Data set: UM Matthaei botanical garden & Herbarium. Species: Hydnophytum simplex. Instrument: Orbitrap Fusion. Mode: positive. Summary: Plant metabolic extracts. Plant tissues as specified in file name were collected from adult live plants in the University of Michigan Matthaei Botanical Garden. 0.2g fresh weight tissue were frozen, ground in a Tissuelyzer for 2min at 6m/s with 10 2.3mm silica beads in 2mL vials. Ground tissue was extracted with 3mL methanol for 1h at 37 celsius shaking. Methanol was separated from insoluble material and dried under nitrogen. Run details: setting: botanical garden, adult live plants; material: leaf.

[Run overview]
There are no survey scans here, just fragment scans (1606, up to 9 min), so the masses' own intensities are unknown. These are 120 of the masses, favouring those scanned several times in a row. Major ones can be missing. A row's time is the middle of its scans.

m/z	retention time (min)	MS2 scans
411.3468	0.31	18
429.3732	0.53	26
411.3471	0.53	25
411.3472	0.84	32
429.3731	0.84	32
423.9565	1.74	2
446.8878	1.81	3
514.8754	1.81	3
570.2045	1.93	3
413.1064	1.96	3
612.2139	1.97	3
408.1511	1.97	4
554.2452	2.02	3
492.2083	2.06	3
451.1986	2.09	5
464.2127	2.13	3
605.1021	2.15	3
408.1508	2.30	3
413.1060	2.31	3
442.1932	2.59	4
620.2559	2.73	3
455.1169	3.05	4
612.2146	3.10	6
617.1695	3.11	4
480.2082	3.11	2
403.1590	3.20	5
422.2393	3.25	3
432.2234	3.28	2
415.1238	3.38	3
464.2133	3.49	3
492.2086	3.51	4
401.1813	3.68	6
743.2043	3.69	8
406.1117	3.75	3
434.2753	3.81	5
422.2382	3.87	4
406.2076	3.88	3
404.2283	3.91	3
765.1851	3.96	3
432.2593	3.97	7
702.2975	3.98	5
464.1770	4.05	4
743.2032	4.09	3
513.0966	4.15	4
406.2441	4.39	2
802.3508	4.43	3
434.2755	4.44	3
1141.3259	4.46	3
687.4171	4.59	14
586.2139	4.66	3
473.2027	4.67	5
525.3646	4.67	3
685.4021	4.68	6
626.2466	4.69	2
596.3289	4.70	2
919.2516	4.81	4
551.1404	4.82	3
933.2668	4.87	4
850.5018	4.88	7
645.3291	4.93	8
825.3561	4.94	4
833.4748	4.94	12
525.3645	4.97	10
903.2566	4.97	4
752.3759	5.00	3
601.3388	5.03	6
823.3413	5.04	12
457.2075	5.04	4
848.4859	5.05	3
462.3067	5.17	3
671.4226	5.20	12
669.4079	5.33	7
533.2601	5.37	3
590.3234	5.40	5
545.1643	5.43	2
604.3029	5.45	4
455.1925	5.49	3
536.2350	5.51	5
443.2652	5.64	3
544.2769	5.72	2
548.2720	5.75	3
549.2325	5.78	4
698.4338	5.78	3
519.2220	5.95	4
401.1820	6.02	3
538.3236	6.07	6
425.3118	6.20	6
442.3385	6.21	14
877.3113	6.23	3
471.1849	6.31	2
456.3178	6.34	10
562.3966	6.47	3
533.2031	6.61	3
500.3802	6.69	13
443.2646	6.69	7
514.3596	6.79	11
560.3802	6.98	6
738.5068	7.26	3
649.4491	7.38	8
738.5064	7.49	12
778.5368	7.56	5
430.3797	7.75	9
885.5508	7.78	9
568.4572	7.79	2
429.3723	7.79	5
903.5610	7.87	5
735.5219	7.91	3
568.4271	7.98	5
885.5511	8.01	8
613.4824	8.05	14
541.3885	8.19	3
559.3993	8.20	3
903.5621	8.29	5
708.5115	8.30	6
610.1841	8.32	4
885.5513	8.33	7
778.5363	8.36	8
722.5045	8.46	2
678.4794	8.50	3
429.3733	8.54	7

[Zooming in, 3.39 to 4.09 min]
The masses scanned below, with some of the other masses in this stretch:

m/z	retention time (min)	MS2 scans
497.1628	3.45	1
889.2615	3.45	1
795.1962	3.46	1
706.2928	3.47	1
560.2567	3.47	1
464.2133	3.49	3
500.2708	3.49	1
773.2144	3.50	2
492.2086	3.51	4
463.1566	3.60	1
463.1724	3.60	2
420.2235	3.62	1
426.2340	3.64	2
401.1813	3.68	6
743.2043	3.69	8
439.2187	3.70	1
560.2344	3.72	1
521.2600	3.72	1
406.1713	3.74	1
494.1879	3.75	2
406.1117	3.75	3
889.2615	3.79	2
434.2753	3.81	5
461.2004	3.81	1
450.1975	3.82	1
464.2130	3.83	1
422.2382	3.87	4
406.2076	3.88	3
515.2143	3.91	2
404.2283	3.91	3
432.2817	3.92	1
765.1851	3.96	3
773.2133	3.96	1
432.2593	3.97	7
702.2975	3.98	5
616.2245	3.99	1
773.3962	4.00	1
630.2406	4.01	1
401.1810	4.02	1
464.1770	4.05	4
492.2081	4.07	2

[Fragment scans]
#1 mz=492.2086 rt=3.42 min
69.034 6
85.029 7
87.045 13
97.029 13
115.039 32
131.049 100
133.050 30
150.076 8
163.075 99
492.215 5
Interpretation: C21H34NO12+; most likely C21H30O12 as [M+NH4]+. No structure assigned.
Possible structures for C21H30O12 [M+NH4]+ (probability):
COc1cc(C=CCO)ccc1OC1OC(CO)C(O)C(OC2OCC(O)(CO)C2O)C1O, p=6%
COc1cc(C=CCOC2OC(COC3OCC(O)(CO)C3O)C(O)C(O)C2O)ccc1O, p=4%
COc1cc(C=CCO)ccc1OC1OC(COC2OCC(O)(CO)C2O)C(O)C(O)C1O, p=4%
other, p=86%
Annotated peaks:
m/z 163.075 C10H11O2+
m/z 150.076 C5H12NO4+
m/z 133.050 C5H9O4+
m/z 131.049 C9H7O+
m/z 115.039 C5H7O3+
m/z 97.029 C5H5O2+
m/z 87.045 C4H7O2+
m/z 85.029 C4H5O2+
m/z 69.034 C4H5O+

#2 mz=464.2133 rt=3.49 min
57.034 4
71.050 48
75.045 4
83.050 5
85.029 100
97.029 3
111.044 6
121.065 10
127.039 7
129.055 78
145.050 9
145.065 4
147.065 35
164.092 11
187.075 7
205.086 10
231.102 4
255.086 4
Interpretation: C20H34NO11+; most likely C20H30O11 as [M+NH4]+. No structure assigned.
Possible structures for C20H30O11 [M+NH4]+ (probability):
crosatoside B, CC1OC(OC2C(OCCc3ccc(O)cc3)OC(CO)C(O)C2O)C(O)C(O)C1O, p=8%
CC1OC(OCC2OC(Oc3ccc(CCO)cc3)C(O)C(O)C2O)C(O)C(O)C1O, p=7%
CC1OC(OCC2OC(OCCc3ccc(O)cc3)C(O)C(O)C2O)C(O)C(O)C1O, p=5%
other, p=80%
Annotated peaks:
m/z 231.102 C14H15O3+
m/z 205.086 C12H13O3+
m/z 187.075 C12H11O2+
m/z 164.092 C6H14NO4+
m/z 147.065 C6H11O4+
m/z 145.050 C6H9O4+
m/z 129.055 C6H9O3+
m/z 127.039 C6H7O3+
m/z 121.065 C8H9O+
m/z 111.044 C6H7O2+
m/z 85.029 C4H5O2+
m/z 83.050 C5H7O+
m/z 75.045 C3H7O2+
m/z 71.050 C4H7O+

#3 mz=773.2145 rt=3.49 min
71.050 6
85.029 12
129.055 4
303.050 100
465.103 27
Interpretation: C33H41O21+; most likely C33H40O21 as [M+H]+. No structure assigned.
Possible structures for C33H40O21 [M+H]+ (probability):
CC1OC(OC2C(Oc3c(-c4ccc(O)c(O)c4)oc4cc(OC5OC(CO)C(O)C(O)C5O)cc(O)c4c3=O)OC(CO)C(O)C2O)C(O)C(O)C1O, p=8%
CC1OC(OCC2OC(Oc3c(-c4ccc(O)cc4)oc4cc(O)c(OC5OC(CO)C(O)C(O)C5O)c(O)c4c3=O)C(O)C(O)C2O)C(O)C(O)C1O, p=4%
CC1OC(OCC2OC(Oc3cc(O)c4c(=O)c(OC5OC(CO)C(O)C(O)C5O)c(-c5ccc(O)c(O)c5)oc4c3)C(O)C(O)C2O)C(O)C(O)C1O, p=3%
other, p=85%
Annotated peaks:
m/z 465.103 C21H21O12+
m/z 303.050 C15H11O7+
m/z 85.029 C4H5O2+
m/z 71.050 C4H7O+

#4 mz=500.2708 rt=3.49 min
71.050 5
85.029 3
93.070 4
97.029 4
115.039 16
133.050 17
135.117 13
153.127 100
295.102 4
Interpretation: C21H42NO12+; most likely C21H38O12 as [M+NH4]+. No structure assigned.
Annotated peaks:
m/z 295.102 C11H19O9+
m/z 153.127 C10H17O+
m/z 135.117 C10H15+
m/z 133.050 C5H9O4+
m/z 115.039 C5H7O3+
m/z 71.050 C4H7O+

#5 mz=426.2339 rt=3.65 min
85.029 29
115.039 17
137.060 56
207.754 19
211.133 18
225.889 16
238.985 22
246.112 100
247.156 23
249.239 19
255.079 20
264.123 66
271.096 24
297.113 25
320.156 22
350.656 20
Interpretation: Small ions: 115.039 C5H7O3+, 85.029 C4H5O2+.

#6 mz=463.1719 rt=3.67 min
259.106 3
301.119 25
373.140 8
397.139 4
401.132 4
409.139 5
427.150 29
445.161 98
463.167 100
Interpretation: Precursor loses H2O to 445.161, 2 H2O to 427.150, C6H10O5 to 301.119. Tentative formulas, best first: C22H27N2O9+, score 0.89. If right, neutral C22H26N2O9, [M+H]+. Assuming C22H27N2O9+: assigned ions: 445.161 C22H25N2O8+, 427.150 C22H23N2O7+, 409.139 C22H21N2O6+, 397.139 C21H21N2O6+, 373.140 C19H21N2O6+, 301.119 C16H17N2O4+.

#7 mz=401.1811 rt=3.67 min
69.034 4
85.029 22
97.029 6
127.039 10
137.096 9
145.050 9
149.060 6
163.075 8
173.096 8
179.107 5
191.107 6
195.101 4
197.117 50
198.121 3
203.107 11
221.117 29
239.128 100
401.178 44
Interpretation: C19H29O9+; most likely C19H28O9 as [M+H]+. No structure assigned.
Annotated peaks:
m/z 401.178 precursor
m/z 239.128 C13H19O4+
m/z 221.117 C13H17O3+
m/z 203.107 C13H15O2+
m/z 197.117 C11H17O3+
m/z 195.101 C11H15O3+
m/z 191.107 C12H15O2+
m/z 179.107 C11H15O2+
m/z 173.096 C12H13O+
m/z 163.075 C10H11O2+
m/z 149.060 C9H9O2+
m/z 145.050 C6H9O4+
m/z 137.096 C9H13O+
m/z 127.039 C6H7O3+
m/z 97.029 C5H5O2+
m/z 85.029 C4H5O2+

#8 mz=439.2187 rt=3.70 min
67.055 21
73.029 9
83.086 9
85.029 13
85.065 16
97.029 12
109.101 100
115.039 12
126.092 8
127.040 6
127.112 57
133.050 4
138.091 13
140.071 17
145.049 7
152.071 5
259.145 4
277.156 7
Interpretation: C19H35O11+; most likely C19H34O11 as [M+H]+. No structure assigned.
Annotated peaks:
m/z 145.049 C6H9O4+
m/z 133.050 C5H9O4+
m/z 127.112 C8H15O+
m/z 127.040 C6H7O3+
m/z 115.039 C5H7O3+
m/z 109.101 C8H13+
m/z 97.029 C5H5O2+
m/z 85.065 C5H9O+
m/z 85.029 C4H5O2+
m/z 83.086 C6H11+
m/z 73.029 C3H5O2+
m/z 67.055 C5H7+

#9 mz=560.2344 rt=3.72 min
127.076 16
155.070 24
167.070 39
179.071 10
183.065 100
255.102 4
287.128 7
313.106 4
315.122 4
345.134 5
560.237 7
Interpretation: C25H38NO13+; most likely C25H34O13 as [M+NH4]+. No structure assigned.
Annotated peaks:
m/z 560.237 precursor
m/z 287.128 C17H19O4+
m/z 255.102 C16H15O3+
m/z 183.065 C9H11O4+
m/z 179.071 C10H11O3+
m/z 167.070 C9H11O3+
m/z 155.070 C8H11O3+
m/z 127.076 C7H11O2+

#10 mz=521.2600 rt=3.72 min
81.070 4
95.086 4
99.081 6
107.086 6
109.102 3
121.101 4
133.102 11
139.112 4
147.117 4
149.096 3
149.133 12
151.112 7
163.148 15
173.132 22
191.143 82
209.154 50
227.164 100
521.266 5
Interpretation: The ion is C24H41O12+.
Annotated peaks:
m/z 521.266 precursor
m/z 227.164 C13H23O3+
m/z 209.154 C13H21O2+
m/z 191.143 C13H19O+
m/z 173.132 C13H17+
m/z 163.148 C12H19+
m/z 151.112 C10H15O+
m/z 149.133 C11H17+
m/z 133.102 C10H13+
m/z 121.101 C9H13+
m/z 107.086 C8H11+
m/z 99.081 C6H11O+
m/z 81.070 C6H9+

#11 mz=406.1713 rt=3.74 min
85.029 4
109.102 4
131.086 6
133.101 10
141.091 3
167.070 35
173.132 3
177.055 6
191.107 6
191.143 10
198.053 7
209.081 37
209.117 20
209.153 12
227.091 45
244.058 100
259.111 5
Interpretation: C17H28NO10+; most likely C17H24O10 as [M+NH4]+. No structure assigned.
Possible structures for C17H24O10 [M+NH4]+ (probability):
Geniposide, COC(=O)C1=COC(OC2OC(CO)C(O)C(O)C2O)C2C(CO)=CCC12, p=24%
Epivogeloside, C=CC1C(OC2OC(CO)C(O)C(O)C2O)OC=C2C(=O)OC(OC)CC21, p=7%
other, p=69%
Annotated peaks:
m/z 244.058 C10H12O7+•
m/z 227.091 C11H15O5+
m/z 209.153 C13H21O2+
m/z 209.117 C12H17O3+
m/z 209.081 C11H13O4+
m/z 191.143 C13H19O+
m/z 191.107 C12H15O2+
m/z 177.055 C10H9O3+
m/z 167.070 C9H11O3+
m/z 133.101 C10H13+
m/z 131.086 C10H11+
m/z 109.102 C8H13+

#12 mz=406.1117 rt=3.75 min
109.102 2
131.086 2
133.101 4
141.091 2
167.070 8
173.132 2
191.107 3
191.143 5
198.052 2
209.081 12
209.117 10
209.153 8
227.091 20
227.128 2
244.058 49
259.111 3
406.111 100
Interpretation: Best ion formula, uncertain: C17H21NNaO9+. Another ion of the same compound would help confirm this.
Annotated peaks:
m/z 406.111 precursor
m/z 244.058 C11H11NNaO4+
m/z 227.091 C11H15O5+
m/z 209.117 C12H17O3+
m/z 209.081 C11H13O4+
m/z 198.052 C10H9NNaO2+
m/z 191.143 C13H19O+
m/z 191.107 C12H15O2+
m/z 167.070 C9H11O3+
m/z 133.101 C10H13+
m/z 131.086 C10H11+

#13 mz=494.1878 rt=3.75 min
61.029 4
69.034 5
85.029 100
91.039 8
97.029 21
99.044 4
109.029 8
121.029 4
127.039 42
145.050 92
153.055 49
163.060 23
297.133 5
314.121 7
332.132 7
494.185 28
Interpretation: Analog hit: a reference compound | C=CCc1ccc(OC2OC(COC3OC(CO)C(O)C(O)C3O)C(O)C(O)C2O)c(O)c1 | [M+NH4]+ | delta +1.9793 | +O -CH2. Formula C20H28O13, [M+NH4]+. The scaffold is a hypothesis.
Annotated peaks:
m/z 494.185 precursor
m/z 163.060 C6H11O5+
m/z 153.055 C8H9O3+
m/z 145.050 C6H9O4+
m/z 127.039 C6H7O3+
m/z 109.029 C6H5O2+
m/z 99.044 C5H7O2+
m/z 97.029 C5H5O2+
m/z 91.039 C3H7O3+
m/z 85.029 C4H5O2+
m/z 69.034 C4H5O+
m/z 61.029 C2H5O2+

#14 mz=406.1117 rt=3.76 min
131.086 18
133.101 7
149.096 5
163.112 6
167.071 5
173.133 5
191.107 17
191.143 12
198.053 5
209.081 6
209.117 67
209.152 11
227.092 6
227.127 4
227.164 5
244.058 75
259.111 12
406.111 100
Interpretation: Precursor loses C6H10O5 to 244.058. Small ions: 173.133 C13H17+, 149.096 C10H13O+, 133.101 C10H13+, 131.086 C10H11+. Tentative formulas, best first: C15H24N3O6S2+, score 0.08.

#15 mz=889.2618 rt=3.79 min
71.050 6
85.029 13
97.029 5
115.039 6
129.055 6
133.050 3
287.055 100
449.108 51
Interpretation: [M+H]+ of C38H48O24; a weak lead is CC1OC(OCC2OC(Oc3c(-c4ccc(O)cc4)oc4cc(OC5OC(CO)C(O)C(O)C5O)cc(O)c4c3=O)C(OC3OCC(O)C(O)C3O)C(O)C2O)C(O)C(O)C1O or something close to it. Class: Flavonoids.
Annotated peaks:
m/z 449.108 C21H21O11+
m/z 287.055 C15H11O6+
m/z 129.055 C6H9O3+
m/z 115.039 C5H7O3+
m/z 97.029 C5H5O2+
m/z 85.029 C4H5O2+
m/z 71.050 C4H7O+

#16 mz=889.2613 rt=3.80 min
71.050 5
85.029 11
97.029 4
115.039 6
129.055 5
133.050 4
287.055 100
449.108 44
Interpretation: [M+H]+ of C38H48O24; a weak lead is CC1OC(OCC2OC(Oc3c(-c4ccc(O)cc4)oc4cc(OC5OC(CO)C(O)C(O)C5O)cc(O)c4c3=O)C(OC3OCC(O)C(O)C3O)C(O)C2O)C(O)C(O)C1O or something close to it.
Annotated peaks:
m/z 449.108 C21H21O11+
m/z 287.055 C15H11O6+
m/z 129.055 C6H9O3+
m/z 115.039 C5H7O3+
m/z 97.029 C5H5O2+
m/z 85.029 C4H5O2+
m/z 71.050 C4H7O+

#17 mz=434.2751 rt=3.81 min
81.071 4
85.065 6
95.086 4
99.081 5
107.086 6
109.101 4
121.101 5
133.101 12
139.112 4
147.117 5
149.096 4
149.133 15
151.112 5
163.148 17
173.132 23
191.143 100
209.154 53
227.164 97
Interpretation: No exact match. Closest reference: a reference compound, CC(=O)CCC1=C(C)C(OC2OC(CO)C(O)C(O)C2O)C(O)CC1(C)C ([M+NH4]+ 406.2435), shifted by +28.0313 (+C2H4). Formula C21H36O8, [M+NH4]+. The scaffold is a hypothesis.
Annotated peaks:
m/z 227.164 C13H23O3+
m/z 209.154 C13H21O2+
m/z 191.143 C13H19O+
m/z 173.132 C13H17+
m/z 163.148 C12H19+
m/z 151.112 C10H15O+
m/z 149.133 C11H17+
m/z 149.096 C10H13O+
m/z 147.117 C11H15+
m/z 133.101 C10H13+
m/z 121.101 C9H13+
m/z 109.101 C8H13+
m/z 107.086 C8H11+
m/z 99.081 C6H11O+
m/z 95.086 C7H11+
m/z 85.065 C5H9O+
m/z 81.071 C6H9+

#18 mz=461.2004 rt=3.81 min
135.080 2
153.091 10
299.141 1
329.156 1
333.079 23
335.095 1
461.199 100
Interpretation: Best ion formula, uncertain: C19H34NaO11+.
Possible structures for C19H34O11 [M+Na]+ (probability):
C=CC(CCCCCO)OC1OC(COC2OCC(O)C(O)C2O)C(O)C(O)C1O, p=17%
other, p=83%
Annotated peaks:
m/z 461.199 precursor
m/z 335.095 C11H20NaO10+
m/z 333.079 C11H18NaO10+
m/z 329.156 C14H26NaO7+
m/z 153.091 C9H13O2+
m/z 135.080 C9H11O+

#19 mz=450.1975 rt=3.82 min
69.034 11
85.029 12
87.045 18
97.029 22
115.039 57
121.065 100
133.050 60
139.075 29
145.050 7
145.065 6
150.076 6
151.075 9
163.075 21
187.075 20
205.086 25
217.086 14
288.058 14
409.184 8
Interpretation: [M+NH4]+ of C19H28O11; probably osmanthuside H, OCC1(O)COC(OCC2OC(OCCc3ccc(O)cc3)C(O)C(O)C2O)C1O or a near isomer.
Annotated peaks:
m/z 288.058 C7H14NO11+
m/z 217.086 C13H13O3+
m/z 205.086 C12H13O3+
m/z 187.075 C12H11O2+
m/z 163.075 C10H11O2+
m/z 151.075 C9H11O2+
m/z 150.076 C5H12NO4+
m/z 145.065 C10H9O+
m/z 145.050 C6H9O4+
m/z 139.075 C8H11O2+
m/z 133.050 C5H9O4+
m/z 121.065 C8H9O+
m/z 115.039 C5H7O3+
m/z 97.029 C5H5O2+
m/z 87.045 C4H7O2+
m/z 85.029 C4H5O2+
m/z 69.034 C4H5O+

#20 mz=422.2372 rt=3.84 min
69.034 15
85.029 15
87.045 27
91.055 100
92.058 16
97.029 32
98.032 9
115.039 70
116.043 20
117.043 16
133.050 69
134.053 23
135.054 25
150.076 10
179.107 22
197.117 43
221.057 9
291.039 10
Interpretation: C19H36NO9+; most likely C19H32O9 as [M+NH4]+. No structure assigned. This scan alone may not settle the call.
Annotated peaks:
m/z 197.117 C11H17O3+
m/z 179.107 C11H15O2+
m/z 150.076 C5H12NO4+
m/z 133.050 C5H9O4+
m/z 115.039 C5H7O3+
m/z 97.029 C5H5O2+
m/z 91.055 C7H7+
m/z 87.045 C4H7O2+
m/z 85.029 C4H5O2+
m/z 69.034 C4H5O+

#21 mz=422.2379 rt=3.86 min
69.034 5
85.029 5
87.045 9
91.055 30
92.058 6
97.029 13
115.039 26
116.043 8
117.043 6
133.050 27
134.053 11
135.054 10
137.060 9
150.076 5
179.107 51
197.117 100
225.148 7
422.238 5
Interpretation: Best ion formula, uncertain: C19H36NO9+. This scan alone may not settle the call.
Annotated peaks:
m/z 422.238 precursor
m/z 225.148 C13H21O3+
m/z 197.117 C11H17O3+
m/z 179.107 C11H15O2+
m/z 150.076 C5H12NO4+
m/z 137.060 C8H9O2+
m/z 133.050 C5H9O4+
m/z 115.039 C5H7O3+
m/z 97.029 C5H5O2+
m/z 91.055 C7H7+
m/z 87.045 C4H7O2+
m/z 85.029 C4H5O2+
m/z 69.034 C4H5O+

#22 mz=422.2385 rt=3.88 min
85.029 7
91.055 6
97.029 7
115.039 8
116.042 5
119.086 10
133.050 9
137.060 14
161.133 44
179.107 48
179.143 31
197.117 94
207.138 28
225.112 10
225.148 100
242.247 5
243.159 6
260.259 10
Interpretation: Best ion formula, uncertain: C19H36NO9+.
Possible structures for C19H32O9 [M+NH4]+ (probability):
CC1=CCC2(O)C(C)(CC(O)C(OC3OC(CO)C(O)C(O)C3O)C2(C)C)O1, p=14%
CC(CCC1(O)C2(C)COC1(C)CC(=O)C2)OC1OC(CO)C(O)C(O)C1O, p=4%
other, p=82%
Annotated peaks:
m/z 260.259 C15H34NO2+
m/z 243.159 C13H23O4+
m/z 242.247 C15H32NO+
m/z 225.148 C13H21O3+
m/z 225.112 C12H17O4+
m/z 207.138 C13H19O2+
m/z 197.117 C11H17O3+
m/z 179.143 C12H19O+
m/z 179.107 C11H15O2+
m/z 161.133 C12H17+
m/z 137.060 C8H9O2+
m/z 133.050 C5H9O4+
m/z 119.086 C9H11+
m/z 115.039 C5H7O3+
m/z 97.029 C5H5O2+
m/z 91.055 C7H7+
m/z 85.029 C4H5O2+

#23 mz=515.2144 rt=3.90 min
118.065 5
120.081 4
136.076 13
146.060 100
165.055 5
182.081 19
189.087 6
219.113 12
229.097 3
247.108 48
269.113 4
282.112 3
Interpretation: Best ion formula, uncertain: C24H35O12+. This scan alone may not settle the call. Some main peaks are unassigned, so the spectrum may be mixed.

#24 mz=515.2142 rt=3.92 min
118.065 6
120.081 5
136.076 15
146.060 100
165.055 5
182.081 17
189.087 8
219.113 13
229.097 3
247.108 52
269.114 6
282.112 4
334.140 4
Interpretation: Best ion formula, uncertain: C24H35O12+. This scan alone may not settle the call. Some main peaks are unassigned, so the spectrum may be mixed.

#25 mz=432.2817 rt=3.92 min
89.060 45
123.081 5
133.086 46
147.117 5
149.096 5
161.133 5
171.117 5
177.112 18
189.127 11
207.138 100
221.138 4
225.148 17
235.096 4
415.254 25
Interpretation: [M+NH4]+ of C18H38O10, probably Nonaethylene glycol, OCCOCCOCCOCCOCCOCCOCCOCCOCCO. Class: Organooxygen compounds. This scan alone may not settle the call.
Possible structures for C18H38O10 [M+NH4]+ (probability):
Nonaethylene glycol, OCCOCCOCCOCCOCCOCCOCCOCCOCCO, p=78%
other, p=22%
Annotated peaks:
m/z 415.254 C18H39O10+
m/z 225.148 C13H21O3+
m/z 207.138 C13H19O2+
m/z 189.127 C13H17O+
m/z 177.112 C8H17O4+
m/z 171.117 C13H15+
m/z 161.133 C12H17+
m/z 149.096 C10H13O+
m/z 147.117 C11H15+
m/z 133.086 C6H13O3+
m/z 123.081 C8H11O+
m/z 89.060 C4H9O2+

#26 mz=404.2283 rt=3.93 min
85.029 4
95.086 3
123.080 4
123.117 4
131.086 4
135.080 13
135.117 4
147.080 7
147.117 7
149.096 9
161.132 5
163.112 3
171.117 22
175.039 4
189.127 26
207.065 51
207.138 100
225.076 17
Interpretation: C19H34NO8+; most likely C19H30O8 as [M+NH4]+. No structure assigned.
Annotated peaks:
m/z 207.138 C13H19O2+
m/z 207.065 C11H11O4+
m/z 189.127 C13H17O+
m/z 171.117 C13H15+
m/z 161.132 C12H17+
m/z 149.096 C10H13O+
m/z 147.117 C11H15+
m/z 147.080 C10H11O+
m/z 135.080 C9H11O+
m/z 123.117 C9H15+
m/z 123.080 C8H11O+

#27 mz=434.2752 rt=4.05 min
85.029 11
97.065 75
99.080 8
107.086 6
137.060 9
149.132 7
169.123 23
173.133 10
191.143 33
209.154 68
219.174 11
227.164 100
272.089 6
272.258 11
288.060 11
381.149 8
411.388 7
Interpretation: Best ion formula, uncertain: C21H40NO8+.
Annotated peaks:
m/z 272.258 C16H34NO2+
m/z 227.164 C13H23O3+
m/z 219.174 C15H23O+
m/z 209.154 C13H21O2+
m/z 191.143 C13H19O+
m/z 173.133 C13H17+
m/z 169.123 C10H17O2+
m/z 149.132 C11H17+
m/z 137.060 C8H9O2+
m/z 107.086 C8H11+
m/z 99.080 C6H11O+
m/z 97.065 C6H9O+
m/z 85.029 C4H5O2+

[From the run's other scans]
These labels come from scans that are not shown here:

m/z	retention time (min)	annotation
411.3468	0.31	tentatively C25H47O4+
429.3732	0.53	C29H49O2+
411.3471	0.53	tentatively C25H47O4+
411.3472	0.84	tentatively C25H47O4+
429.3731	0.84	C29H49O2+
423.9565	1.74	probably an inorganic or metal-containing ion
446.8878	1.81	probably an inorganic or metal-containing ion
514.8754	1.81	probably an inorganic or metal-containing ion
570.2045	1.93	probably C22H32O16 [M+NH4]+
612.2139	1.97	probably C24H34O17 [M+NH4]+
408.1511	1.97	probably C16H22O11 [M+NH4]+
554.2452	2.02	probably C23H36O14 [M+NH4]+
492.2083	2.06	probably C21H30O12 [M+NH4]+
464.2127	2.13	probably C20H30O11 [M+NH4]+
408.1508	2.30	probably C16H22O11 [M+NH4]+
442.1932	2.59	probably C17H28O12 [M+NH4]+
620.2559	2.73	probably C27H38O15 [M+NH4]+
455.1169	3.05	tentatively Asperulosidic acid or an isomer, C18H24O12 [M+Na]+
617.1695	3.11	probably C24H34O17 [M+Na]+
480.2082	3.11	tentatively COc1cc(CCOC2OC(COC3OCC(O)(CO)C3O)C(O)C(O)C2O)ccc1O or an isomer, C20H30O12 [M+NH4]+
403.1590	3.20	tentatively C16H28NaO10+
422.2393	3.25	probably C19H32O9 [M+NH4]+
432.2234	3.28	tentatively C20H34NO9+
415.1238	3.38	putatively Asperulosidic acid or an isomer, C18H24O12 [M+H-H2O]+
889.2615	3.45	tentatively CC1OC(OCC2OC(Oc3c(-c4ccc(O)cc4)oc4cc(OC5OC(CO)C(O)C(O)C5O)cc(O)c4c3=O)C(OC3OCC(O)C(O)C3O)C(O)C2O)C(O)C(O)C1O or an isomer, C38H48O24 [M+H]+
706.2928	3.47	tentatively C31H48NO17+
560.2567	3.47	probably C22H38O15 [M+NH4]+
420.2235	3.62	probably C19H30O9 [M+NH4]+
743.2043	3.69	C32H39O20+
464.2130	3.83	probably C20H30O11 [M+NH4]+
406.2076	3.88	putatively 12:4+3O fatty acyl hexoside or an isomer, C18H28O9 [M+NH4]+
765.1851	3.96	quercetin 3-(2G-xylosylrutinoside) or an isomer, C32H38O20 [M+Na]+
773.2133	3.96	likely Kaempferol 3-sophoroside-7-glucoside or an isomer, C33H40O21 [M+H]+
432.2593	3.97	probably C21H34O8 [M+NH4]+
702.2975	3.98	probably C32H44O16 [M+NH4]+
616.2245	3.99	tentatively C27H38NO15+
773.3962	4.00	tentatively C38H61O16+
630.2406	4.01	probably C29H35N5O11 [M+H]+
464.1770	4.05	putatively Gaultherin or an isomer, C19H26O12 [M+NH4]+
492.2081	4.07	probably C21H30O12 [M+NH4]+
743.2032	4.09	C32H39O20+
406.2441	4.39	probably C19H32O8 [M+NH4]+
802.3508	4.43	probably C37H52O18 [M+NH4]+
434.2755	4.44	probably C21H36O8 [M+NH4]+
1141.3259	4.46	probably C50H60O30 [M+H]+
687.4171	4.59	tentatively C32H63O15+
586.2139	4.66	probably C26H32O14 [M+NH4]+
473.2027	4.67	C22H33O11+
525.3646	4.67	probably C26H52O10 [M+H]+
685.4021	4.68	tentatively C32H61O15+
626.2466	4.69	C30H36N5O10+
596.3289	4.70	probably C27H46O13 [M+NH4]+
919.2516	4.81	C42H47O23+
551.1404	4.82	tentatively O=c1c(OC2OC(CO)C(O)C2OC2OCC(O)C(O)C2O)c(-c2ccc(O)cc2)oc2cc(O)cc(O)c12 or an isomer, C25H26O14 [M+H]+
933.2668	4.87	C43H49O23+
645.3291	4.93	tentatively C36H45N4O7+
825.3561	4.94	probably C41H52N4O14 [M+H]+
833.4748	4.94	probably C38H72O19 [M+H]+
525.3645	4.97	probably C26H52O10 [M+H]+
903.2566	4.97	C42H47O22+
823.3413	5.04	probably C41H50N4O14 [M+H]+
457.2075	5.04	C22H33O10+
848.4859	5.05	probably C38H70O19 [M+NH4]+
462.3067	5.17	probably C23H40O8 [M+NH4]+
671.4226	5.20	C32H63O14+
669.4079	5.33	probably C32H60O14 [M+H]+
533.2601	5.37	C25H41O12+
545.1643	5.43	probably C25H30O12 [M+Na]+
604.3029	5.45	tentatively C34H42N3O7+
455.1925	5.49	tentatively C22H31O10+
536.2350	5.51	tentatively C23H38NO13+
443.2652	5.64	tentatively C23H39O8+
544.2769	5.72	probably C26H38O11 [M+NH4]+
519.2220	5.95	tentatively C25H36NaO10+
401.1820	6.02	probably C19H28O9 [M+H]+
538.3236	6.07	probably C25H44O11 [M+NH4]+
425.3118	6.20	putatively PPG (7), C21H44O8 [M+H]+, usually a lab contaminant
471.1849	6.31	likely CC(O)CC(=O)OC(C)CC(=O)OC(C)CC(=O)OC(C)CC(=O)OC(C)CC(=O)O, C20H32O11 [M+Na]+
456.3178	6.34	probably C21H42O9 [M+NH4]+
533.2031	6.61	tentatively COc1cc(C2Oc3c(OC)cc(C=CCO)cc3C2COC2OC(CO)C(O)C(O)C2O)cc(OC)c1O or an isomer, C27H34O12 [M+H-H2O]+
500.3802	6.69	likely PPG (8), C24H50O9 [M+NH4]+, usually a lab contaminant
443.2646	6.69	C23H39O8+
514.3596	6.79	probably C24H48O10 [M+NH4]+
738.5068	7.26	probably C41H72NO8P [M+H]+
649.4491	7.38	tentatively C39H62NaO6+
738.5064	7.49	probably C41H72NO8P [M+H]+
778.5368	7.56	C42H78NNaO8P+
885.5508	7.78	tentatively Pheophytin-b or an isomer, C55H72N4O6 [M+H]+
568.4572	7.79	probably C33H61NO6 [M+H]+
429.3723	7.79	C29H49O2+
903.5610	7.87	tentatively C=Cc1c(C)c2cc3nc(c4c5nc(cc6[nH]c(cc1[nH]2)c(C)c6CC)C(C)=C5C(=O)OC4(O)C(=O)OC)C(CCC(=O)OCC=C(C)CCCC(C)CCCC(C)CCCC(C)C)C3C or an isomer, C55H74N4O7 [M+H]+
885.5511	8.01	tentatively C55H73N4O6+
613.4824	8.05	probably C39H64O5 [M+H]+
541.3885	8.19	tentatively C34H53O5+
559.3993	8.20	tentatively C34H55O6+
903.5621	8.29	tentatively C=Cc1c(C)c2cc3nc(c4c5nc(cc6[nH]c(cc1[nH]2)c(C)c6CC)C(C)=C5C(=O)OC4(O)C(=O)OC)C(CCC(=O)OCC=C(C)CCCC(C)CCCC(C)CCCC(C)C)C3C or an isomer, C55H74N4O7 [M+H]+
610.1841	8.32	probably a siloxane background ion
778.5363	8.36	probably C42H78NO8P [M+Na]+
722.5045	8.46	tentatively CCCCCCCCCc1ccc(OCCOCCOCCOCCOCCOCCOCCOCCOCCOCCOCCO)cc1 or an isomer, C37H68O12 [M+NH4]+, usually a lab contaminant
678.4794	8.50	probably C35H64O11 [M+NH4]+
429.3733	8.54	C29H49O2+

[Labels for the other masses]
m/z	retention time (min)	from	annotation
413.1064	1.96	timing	probably [M+Na]+ of the molecule that gives 408.1511 (C16H22O11)
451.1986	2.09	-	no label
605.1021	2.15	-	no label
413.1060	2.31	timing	probably [M+Na]+ of the molecule that gives 408.1508 (C16H22O11)
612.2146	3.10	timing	probably [M+NH4]+ of the molecule that gives 617.1695 (C24H34O17)
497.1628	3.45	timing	probably [M+Na]+ of the molecule that gives 492.2086 (C21H30O12)
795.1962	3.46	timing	probably [M+Na]+ of the molecule that gives 773.2144 (C33H40O21)
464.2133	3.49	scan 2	probably C20H30O11 [M+NH4]+
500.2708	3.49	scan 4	probably C21H38O12 [M+NH4]+
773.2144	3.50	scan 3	probably C33H40O21 [M+H]+
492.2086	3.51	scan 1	probably C21H30O12 [M+NH4]+
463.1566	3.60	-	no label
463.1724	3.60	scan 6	no label
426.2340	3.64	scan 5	no label
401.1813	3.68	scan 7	probably C19H28O9 [M+H]+
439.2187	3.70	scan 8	probably C19H34O11 [M+H]+
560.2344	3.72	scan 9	probably C25H34O13 [M+NH4]+
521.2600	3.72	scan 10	C24H41O12+
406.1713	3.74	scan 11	probably C17H24O10 [M+NH4]+
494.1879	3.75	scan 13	probably C20H28O13 [M+NH4]+
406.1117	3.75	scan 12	tentatively C17H21NNaO9+
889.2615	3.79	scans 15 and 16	tentatively CC1OC(OCC2OC(Oc3c(-c4ccc(O)cc4)oc4cc(OC5OC(CO)C(O)C(O)C5O)cc(O)c4c3=O)C(OC3OCC(O)C(O)C3O)C(O)C2O)C(O)C(O)C1O or an isomer, C38H48O24 [M+H]+
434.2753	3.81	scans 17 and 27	probably C21H36O8 [M+NH4]+
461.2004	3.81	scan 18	tentatively C19H34NaO11+
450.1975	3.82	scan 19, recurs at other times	likely osmanthuside H or an isomer, C19H28O11 [M+NH4]+ (perhaps background, or a peak's tail)
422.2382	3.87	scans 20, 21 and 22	probably C19H32O9 [M+NH4]+
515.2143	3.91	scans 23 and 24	tentatively C24H35O12+ (the spectrum may be mixed)
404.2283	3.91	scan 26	probably C19H30O8 [M+NH4]+
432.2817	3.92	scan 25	likely Nonaethylene glycol, C18H38O10 [M+NH4]+, usually a lab contaminant
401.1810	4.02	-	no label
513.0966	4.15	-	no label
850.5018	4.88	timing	probably [M+NH4]+ of the molecule that gives 833.4748 (C38H72O19)
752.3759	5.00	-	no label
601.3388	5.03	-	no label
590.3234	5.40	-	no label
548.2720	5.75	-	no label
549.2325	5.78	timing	probably [M+Na]+ of the molecule that gives 544.2769 (C26H38O11)
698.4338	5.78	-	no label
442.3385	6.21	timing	probably [M+NH4]+ of the molecule that gives 425.3118 (putatively PPG (7)), usually a lab contaminant
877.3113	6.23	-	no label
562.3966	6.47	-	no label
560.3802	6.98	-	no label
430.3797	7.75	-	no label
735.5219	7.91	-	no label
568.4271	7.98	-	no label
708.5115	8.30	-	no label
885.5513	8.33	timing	probably [M+H-H2O]+ of the molecule that gives 903.5621 (C55H74N4O7)

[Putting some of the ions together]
- At 1.97 min, 2 masses probably come from one molecule, C16H22O11: 408.1511 [M+NH4]+ and 413.1064 [M+Na]+.
- At 2.30 min, 2 masses probably come from one molecule, C16H22O11: 408.1508 [M+NH4]+ and 413.1060 [M+Na]+.
- At 3.11 min, 2 masses probably come from one molecule, C24H34O17: 617.1695 [M+Na]+ and 612.2146 [M+NH4]+.
- At 3.50 min, 2 masses probably come from one molecule, C33H40O21: 773.2144 [M+H]+ and 795.1962 [M+Na]+.
- At 3.51 min, 2 masses probably come from one molecule, C21H30O12: 492.2086 [M+NH4]+ and 497.1628 [M+Na]+.
- At 4.94 min, 2 masses probably come from one molecule, C38H72O19: 833.4748 [M+H]+ and 850.5018 [M+NH4]+.
- At 5.72 min, 2 masses probably come from one molecule, C26H38O11: 544.2769 [M+NH4]+ and 549.2325 [M+Na]+.
- At 6.20 min, 2 masses probably come from one molecule, putatively PPG (7) (C21H44O8), usually a lab contaminant: 425.3118 [M+H]+ and 442.3385 [M+NH4]+.
- At 8.29 min, 2 masses probably come from one molecule, tentatively C=Cc1c(C)c2cc3nc(c4c5nc(cc6[nH]c(cc1[nH]2)c(C)c6CC)C(C)=C5C(=O)OC4(O)C(=O)OC)C(CCC(=O)OCC=C(C)CCCC(C)CCCC(C)CCCC(C)C)C3C or an isomer (C55H74N4O7): 903.5621 [M+H]+ and 885.5513 [M+H-H2O]+.